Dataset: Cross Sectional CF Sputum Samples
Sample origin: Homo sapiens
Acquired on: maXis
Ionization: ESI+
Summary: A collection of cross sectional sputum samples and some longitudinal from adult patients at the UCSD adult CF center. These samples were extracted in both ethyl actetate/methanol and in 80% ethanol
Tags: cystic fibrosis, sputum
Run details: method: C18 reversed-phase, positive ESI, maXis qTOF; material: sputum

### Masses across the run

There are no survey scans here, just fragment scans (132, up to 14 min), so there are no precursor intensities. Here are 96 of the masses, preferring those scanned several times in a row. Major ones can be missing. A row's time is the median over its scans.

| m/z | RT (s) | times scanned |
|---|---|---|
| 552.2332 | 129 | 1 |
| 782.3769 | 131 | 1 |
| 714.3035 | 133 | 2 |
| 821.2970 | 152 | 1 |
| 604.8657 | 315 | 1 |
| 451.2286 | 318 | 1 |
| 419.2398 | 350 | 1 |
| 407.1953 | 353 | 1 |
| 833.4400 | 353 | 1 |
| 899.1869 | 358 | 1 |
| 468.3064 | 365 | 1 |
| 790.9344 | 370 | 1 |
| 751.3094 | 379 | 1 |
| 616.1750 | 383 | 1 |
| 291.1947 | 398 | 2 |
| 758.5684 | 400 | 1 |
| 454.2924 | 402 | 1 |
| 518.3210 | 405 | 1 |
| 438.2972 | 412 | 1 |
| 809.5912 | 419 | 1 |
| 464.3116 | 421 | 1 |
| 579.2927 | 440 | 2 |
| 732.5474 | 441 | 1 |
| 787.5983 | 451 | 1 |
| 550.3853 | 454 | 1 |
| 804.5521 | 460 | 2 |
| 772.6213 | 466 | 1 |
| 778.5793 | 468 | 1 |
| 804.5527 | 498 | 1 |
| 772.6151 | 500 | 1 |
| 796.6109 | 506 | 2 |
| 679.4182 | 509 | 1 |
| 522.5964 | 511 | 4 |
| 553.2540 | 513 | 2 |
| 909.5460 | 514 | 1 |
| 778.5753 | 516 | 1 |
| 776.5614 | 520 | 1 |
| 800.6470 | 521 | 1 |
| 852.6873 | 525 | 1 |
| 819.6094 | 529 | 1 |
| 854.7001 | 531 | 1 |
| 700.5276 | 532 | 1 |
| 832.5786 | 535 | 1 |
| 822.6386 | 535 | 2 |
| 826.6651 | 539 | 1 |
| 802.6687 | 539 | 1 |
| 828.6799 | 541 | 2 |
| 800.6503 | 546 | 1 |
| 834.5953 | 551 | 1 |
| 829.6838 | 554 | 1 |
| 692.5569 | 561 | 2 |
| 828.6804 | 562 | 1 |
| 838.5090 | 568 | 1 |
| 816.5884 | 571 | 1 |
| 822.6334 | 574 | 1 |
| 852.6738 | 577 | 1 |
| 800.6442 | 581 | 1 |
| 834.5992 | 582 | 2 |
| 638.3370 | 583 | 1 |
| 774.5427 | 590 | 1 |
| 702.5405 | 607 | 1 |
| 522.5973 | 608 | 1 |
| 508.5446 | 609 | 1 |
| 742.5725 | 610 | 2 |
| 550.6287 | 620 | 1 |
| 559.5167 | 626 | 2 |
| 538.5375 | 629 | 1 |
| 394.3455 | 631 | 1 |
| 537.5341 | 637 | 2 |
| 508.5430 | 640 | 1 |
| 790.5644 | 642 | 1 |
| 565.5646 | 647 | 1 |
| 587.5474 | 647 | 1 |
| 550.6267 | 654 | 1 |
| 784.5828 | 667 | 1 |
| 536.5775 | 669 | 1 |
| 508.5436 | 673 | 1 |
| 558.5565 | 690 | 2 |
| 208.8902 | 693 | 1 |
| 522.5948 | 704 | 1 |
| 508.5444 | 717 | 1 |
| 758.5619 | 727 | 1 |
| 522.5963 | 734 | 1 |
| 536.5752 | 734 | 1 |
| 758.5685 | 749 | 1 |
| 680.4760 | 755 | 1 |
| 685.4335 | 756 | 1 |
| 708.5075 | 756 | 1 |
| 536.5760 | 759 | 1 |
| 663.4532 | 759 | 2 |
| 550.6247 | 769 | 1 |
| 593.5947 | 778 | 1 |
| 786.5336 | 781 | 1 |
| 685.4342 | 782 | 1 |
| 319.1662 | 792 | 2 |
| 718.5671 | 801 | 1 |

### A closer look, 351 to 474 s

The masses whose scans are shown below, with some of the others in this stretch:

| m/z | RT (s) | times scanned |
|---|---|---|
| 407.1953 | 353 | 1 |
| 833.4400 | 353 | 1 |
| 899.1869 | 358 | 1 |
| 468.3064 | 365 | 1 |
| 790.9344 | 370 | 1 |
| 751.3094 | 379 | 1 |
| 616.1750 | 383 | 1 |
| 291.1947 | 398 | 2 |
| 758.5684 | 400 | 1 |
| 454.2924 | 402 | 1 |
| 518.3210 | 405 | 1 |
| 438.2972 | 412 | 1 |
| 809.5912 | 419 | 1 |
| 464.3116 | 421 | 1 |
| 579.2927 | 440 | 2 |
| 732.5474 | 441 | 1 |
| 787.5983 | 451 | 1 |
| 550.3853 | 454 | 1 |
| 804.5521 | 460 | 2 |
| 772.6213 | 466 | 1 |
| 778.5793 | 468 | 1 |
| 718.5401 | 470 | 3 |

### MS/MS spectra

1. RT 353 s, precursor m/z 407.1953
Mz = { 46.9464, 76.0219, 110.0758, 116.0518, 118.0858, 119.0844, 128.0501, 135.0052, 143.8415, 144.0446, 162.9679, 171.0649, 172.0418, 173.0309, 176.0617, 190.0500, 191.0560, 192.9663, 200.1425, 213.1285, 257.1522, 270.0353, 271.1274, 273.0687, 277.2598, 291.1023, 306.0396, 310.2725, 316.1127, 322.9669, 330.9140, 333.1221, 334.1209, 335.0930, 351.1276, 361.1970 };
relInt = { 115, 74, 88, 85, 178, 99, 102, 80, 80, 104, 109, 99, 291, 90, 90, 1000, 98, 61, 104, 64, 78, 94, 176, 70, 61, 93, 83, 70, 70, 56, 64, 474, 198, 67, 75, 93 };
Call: Fragments with one fitting formula: 128.0501 C9H6N+, 118.0858 C5H12NO2+.

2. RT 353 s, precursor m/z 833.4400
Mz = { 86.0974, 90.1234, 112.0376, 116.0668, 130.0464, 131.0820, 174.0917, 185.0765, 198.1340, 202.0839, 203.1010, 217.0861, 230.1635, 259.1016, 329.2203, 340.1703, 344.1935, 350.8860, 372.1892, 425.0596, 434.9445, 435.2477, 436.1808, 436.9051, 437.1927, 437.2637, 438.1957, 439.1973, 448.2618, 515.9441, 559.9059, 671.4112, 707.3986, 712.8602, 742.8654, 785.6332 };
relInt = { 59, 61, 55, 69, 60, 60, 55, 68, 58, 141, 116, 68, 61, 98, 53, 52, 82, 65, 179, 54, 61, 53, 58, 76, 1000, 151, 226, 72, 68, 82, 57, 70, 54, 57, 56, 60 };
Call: Fragments with one fitting formula: 86.0974 C5H12N+.

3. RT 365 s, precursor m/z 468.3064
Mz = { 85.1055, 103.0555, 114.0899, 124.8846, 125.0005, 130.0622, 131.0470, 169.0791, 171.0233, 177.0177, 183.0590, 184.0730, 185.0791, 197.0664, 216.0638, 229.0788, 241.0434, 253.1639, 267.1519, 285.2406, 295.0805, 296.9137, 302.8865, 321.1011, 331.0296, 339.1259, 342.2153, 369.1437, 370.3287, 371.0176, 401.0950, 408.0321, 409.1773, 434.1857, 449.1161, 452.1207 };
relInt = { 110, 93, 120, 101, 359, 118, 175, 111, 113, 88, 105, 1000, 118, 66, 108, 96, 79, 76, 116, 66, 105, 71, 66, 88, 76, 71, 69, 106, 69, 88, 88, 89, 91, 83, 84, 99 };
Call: Tentative composition C22H47NO7P+. Class: Glycerophospholipids.
Annotated peaks: 125.0005 C2H6O4P+; 216.0638 C5H15NO6P+; 285.2406 C17H33O3+ (loss of C5H14NO4P)

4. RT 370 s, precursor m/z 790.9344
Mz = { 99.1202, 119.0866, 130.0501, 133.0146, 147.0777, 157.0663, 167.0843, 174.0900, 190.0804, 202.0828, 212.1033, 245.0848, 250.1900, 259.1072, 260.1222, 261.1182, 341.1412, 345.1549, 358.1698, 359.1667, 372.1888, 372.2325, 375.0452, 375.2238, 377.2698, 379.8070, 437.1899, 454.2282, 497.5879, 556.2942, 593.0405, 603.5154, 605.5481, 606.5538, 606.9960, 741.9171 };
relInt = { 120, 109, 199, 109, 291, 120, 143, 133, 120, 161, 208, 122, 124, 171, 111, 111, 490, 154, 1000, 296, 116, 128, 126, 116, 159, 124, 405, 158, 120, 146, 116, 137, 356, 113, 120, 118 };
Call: Fragments with one fitting formula: 130.0501 C5H8NO3+, 119.0866 C9H11+.

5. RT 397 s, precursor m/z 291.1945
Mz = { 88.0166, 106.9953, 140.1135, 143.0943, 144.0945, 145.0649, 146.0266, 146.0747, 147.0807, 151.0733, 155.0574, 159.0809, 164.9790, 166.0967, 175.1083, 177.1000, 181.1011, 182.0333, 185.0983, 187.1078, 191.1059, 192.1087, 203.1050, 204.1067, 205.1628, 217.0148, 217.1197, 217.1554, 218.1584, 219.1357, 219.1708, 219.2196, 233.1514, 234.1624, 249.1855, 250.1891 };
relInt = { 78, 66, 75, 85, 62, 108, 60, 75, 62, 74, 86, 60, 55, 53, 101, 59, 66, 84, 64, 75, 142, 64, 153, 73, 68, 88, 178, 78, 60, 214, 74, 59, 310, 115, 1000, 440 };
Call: Tentative composition C18H27O3+.

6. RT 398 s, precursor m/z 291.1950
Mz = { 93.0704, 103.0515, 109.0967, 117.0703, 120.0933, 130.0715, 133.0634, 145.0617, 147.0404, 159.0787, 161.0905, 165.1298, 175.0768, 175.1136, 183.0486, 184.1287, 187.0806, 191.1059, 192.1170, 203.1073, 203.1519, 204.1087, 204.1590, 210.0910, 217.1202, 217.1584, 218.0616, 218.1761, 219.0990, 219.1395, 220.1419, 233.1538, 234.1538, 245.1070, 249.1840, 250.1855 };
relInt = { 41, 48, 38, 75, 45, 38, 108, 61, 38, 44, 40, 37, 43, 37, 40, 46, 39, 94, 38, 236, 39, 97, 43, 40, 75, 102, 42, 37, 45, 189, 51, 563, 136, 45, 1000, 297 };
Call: Ion formula C18H27O3+; adduct and structure open. This scan alone may not settle the call.
Annotated peaks: 93.0704 C7H9+ (loss of C11H18O3); 117.0703 C9H9+ (loss of C9H18O3); 191.1059 C12H15O2+ (loss of C6H12O); 203.1073 C13H15O2+ (loss of C5H12O); 217.1584 C15H21O+ (loss of C3H6O2); 233.1538 C15H21O2+ (loss of C3H6O); 249.1840 C16H25O2+ (loss of C2H2O)

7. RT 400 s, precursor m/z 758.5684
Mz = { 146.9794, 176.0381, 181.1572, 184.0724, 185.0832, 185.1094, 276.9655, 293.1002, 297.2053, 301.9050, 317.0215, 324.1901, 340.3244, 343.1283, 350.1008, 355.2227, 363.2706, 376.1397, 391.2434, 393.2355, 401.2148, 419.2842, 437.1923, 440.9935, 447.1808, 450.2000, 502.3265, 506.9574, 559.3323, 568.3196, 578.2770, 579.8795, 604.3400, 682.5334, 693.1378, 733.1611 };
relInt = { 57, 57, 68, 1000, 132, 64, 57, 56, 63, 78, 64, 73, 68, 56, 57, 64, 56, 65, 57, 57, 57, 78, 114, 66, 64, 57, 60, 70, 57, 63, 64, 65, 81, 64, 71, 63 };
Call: Likely the lipid PC 34:2 (C42H80NO8P, [M+H]+).
Annotated peaks: 185.0832 C12H11NO+•; 297.2053 C17H29O4+; 343.1283 C16H24O6P+; 355.2227 C16H36O6P+; 363.2706 C26H35O+; 502.3265 C26H49NO6P+; 682.5334 C36H77NO8P+ (loss of C6H4)

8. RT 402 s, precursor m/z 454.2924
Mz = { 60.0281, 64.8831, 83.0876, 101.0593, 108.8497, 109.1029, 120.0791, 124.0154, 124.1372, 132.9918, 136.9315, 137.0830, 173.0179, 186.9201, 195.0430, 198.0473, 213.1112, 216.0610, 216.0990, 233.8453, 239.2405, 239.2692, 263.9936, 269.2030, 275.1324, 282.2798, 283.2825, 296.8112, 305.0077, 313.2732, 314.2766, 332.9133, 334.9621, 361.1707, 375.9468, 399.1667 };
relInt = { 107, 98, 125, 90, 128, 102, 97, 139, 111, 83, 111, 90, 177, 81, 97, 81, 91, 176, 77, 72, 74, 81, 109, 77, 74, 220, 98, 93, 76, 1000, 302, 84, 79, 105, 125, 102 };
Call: LPE 16:0, C21H44NO7P, [M+H]+; lysophosphatidylethanolamine by its class-specific fragments.
Annotated peaks: 101.0593 C5H9O2+; 124.0154 C2H7NO3P+; 213.1112 C11H17O4+; 216.0990 C6H19NO5P+; 282.2798 C18H36NO+ (loss of C3H9O6P); 313.2732 C19H37O3+ (loss of C2H8NO4P)

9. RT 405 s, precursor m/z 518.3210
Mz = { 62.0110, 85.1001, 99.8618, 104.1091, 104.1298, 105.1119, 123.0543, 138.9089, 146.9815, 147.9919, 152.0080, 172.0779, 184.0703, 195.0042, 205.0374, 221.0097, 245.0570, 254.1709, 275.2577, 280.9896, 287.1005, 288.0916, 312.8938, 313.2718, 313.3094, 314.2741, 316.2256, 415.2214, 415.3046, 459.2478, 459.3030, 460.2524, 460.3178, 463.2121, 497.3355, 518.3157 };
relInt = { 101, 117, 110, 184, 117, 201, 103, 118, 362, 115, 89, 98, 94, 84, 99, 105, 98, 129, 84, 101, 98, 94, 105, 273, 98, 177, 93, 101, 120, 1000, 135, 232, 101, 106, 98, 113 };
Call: Tentatively the lipid LPC 16:0 (C24H50NO7P, [M+Na]+).
Annotated peaks: 85.1001 C6H13+; 146.9815 C2H5NaO4P+; 152.0080 CH8NNaO4P+; 254.1709 C12H25NNaO3+; 275.2577 C16H35O3+; 287.1005 C11H21NaO5P+; 313.2718 C19H37O3+; 313.3094 C20H41O2+; 415.2214 C19H37NaO6P+ (loss of C5H13NO); 459.2478 C21H41NaO7P+ (loss of C3H9N); 518.3157 C24H50NNaO7P+ (precursor)

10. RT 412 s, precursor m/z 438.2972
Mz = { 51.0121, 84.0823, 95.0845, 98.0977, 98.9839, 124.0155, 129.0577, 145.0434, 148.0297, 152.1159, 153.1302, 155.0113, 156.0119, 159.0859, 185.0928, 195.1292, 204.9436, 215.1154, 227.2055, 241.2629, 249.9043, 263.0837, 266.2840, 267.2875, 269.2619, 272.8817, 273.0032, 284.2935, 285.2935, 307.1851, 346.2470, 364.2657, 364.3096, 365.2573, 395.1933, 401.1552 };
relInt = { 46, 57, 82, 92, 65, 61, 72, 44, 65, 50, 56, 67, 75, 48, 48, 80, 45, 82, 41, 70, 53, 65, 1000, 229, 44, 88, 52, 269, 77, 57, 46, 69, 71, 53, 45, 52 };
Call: Likely the lipid LPE O-16:1 (C21H44NO6P, [M+H]+).
Annotated peaks: 95.0845 C7H11+; 98.9839 H4O4P+; 124.0155 C2H7NO3P+; 155.0113 C3H8O5P+; 185.0928 C6H18O4P+; 266.2840 C18H36N+ (loss of C3H9O6P); 284.2935 C18H38NO+ (loss of C3H7O5P)

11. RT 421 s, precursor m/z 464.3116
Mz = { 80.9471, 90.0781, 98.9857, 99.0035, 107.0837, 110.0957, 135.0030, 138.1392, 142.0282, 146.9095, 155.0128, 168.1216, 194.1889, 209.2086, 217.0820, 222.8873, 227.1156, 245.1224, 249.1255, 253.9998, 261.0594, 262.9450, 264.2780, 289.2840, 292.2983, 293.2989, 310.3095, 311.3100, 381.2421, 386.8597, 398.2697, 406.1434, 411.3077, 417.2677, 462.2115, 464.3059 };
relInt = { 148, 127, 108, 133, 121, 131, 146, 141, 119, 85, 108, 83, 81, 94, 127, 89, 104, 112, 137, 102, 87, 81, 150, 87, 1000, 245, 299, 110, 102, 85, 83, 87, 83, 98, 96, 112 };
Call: Tentative composition C23H47NO6P+. Class: Glycerophospholipids.
Annotated peaks: 110.0957 C7H12N+; 194.1889 C13H24N+; 217.0820 C6H18O6P+; 249.1255 C11H22O4P+; 292.2983 C20H38N+ (loss of C3H9O6P); 310.3095 C20H40NO+ (loss of C3H7O5P)

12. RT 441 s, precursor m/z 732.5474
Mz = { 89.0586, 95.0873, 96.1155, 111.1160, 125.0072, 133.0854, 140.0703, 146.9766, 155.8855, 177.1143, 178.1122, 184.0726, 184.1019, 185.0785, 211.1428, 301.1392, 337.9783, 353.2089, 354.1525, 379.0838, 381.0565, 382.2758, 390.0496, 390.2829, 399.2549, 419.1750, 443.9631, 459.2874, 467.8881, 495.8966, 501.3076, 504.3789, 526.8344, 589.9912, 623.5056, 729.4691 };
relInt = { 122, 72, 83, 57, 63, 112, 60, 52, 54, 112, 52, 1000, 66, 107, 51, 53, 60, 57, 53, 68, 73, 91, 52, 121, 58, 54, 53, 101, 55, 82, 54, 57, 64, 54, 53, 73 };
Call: Fragments with one fitting formula: 111.1160 C8H15+, 89.0586 C4H9O2+.

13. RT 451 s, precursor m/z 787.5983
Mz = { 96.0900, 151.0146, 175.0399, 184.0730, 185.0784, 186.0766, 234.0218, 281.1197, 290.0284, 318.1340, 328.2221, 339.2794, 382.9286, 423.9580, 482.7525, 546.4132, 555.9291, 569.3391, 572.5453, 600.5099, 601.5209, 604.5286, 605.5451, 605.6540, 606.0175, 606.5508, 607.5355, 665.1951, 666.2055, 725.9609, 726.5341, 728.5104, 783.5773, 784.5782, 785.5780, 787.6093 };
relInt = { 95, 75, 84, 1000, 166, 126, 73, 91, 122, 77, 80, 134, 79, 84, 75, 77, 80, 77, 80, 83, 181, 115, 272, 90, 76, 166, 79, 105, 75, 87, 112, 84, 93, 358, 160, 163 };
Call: Tentative composition C43H84N2O8P+.
Annotated peaks: 175.0399 C10H7O3+; 318.1340 C17H20NO5+; 600.5099 C35H71NO4P+ (loss of C8H13NO4); 601.5209 C39H69O4+; 604.5286 C38H70NO4+ (loss of C5H14NO4P); 726.5341 C40H75N2O7P+•

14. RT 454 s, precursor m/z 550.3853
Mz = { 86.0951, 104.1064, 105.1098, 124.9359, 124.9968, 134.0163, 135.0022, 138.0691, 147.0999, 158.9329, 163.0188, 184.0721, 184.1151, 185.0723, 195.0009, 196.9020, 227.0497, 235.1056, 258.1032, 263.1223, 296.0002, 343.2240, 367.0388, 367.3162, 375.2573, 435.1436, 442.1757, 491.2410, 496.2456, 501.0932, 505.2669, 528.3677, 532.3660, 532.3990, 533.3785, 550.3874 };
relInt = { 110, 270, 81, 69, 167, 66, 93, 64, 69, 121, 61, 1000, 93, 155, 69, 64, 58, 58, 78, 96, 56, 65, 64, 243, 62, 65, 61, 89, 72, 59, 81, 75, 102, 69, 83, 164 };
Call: [M+H]+ of LPC 20:1, C28H56NO7P (rule-based lipid annotation).
Annotated peaks: 104.1064 C5H14NO+; 343.2240 C15H36O6P+; 550.3874 C28H57NO7P+ (precursor)

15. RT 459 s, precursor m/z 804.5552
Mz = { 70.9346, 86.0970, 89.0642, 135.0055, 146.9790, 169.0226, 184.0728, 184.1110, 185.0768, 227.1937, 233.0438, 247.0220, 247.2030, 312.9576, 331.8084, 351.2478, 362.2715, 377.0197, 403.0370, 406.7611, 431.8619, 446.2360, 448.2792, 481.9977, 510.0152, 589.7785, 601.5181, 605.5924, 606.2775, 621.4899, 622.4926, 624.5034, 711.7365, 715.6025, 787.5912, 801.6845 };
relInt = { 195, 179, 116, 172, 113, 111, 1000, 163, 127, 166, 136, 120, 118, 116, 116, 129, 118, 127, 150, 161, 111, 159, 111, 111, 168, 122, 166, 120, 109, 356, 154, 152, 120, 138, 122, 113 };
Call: Tentative composition C46H79NO8P+.

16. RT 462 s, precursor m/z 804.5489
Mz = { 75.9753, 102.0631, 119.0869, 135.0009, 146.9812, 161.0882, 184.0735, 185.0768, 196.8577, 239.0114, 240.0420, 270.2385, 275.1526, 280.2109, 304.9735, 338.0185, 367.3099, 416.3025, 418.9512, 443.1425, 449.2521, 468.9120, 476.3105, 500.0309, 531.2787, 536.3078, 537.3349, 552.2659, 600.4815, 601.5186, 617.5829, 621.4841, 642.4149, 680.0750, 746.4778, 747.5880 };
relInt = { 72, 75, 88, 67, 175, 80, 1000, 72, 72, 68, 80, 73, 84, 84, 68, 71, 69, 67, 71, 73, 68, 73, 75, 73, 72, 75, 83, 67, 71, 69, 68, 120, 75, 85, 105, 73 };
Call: Tentative composition C46H79NO8P+. This scan alone may not settle the call.
Annotated peaks: 240.0420 C10H11NO4P+; 280.2109 C13H30NO5+; 476.3105 C24H47NO6P+; 537.3349 C30H50O6P+; 601.5186 C39H69O4+; 642.4149 C34H61NO8P+ (loss of C12H18); 746.4778 C42H69NO8P+ (loss of C4H10)

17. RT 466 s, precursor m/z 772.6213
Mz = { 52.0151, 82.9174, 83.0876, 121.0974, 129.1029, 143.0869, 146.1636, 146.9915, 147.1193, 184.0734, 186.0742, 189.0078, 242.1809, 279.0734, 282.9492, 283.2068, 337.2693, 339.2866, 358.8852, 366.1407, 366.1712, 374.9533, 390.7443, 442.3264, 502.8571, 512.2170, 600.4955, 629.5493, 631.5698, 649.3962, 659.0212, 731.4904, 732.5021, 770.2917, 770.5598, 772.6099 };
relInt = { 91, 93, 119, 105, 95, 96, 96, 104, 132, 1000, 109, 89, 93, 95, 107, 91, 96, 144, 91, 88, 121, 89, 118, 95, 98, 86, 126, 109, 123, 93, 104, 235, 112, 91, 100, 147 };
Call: Level 3: PC O-36:2 | C44H86NO7P | [M+H]+.
Annotated peaks: 283.2068 C20H27O+; 442.3264 C21H49NO6P+; 629.5493 C41H73O4+; 631.5698 C41H75O4+

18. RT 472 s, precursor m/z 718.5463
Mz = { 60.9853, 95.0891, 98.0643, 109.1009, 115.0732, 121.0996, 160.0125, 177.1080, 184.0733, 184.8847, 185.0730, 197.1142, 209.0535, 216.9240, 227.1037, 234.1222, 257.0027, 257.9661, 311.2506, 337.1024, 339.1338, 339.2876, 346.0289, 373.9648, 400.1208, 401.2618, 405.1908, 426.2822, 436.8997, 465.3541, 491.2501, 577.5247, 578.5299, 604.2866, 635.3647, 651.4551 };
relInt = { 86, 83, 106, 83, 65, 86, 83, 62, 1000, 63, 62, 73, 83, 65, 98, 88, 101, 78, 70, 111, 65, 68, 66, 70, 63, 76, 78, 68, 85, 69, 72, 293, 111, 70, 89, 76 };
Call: Mass differences fit C2H8NO4P to 577.5247. Fragments with one fitting formula: 109.1009 C8H13+.

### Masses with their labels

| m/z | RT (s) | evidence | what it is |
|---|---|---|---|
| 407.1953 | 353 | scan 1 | unassigned |
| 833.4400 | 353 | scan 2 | unassigned |
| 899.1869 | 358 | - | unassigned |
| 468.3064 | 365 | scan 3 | tentatively C22H47NO7P+ |
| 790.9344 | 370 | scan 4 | unassigned |
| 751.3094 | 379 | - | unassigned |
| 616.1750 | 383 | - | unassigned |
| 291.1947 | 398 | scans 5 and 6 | tentatively C18H27O3+ |
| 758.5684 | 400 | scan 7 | likely PC 34:2, C42H80NO8P [M+H]+ |
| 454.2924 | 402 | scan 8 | LPE 16:0, C21H44NO7P [M+H]+ |
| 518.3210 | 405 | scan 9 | tentatively LPC 16:0, C24H50NO7P [M+Na]+ |
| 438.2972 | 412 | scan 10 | likely LPE O-16:1, C21H44NO6P [M+H]+ |
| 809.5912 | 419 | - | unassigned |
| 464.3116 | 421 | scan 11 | tentatively C23H47NO6P+ |
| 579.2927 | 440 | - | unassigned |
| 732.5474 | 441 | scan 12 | unassigned |
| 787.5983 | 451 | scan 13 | tentatively C43H84N2O8P+ |
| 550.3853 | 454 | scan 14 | LPC 20:1, C28H56NO7P [M+H]+ |
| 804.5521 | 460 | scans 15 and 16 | tentatively C46H79NO8P+ |
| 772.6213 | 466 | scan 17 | PC O-36:2, C44H86NO7P [M+H]+ |
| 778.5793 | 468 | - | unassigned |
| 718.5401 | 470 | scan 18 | unassigned |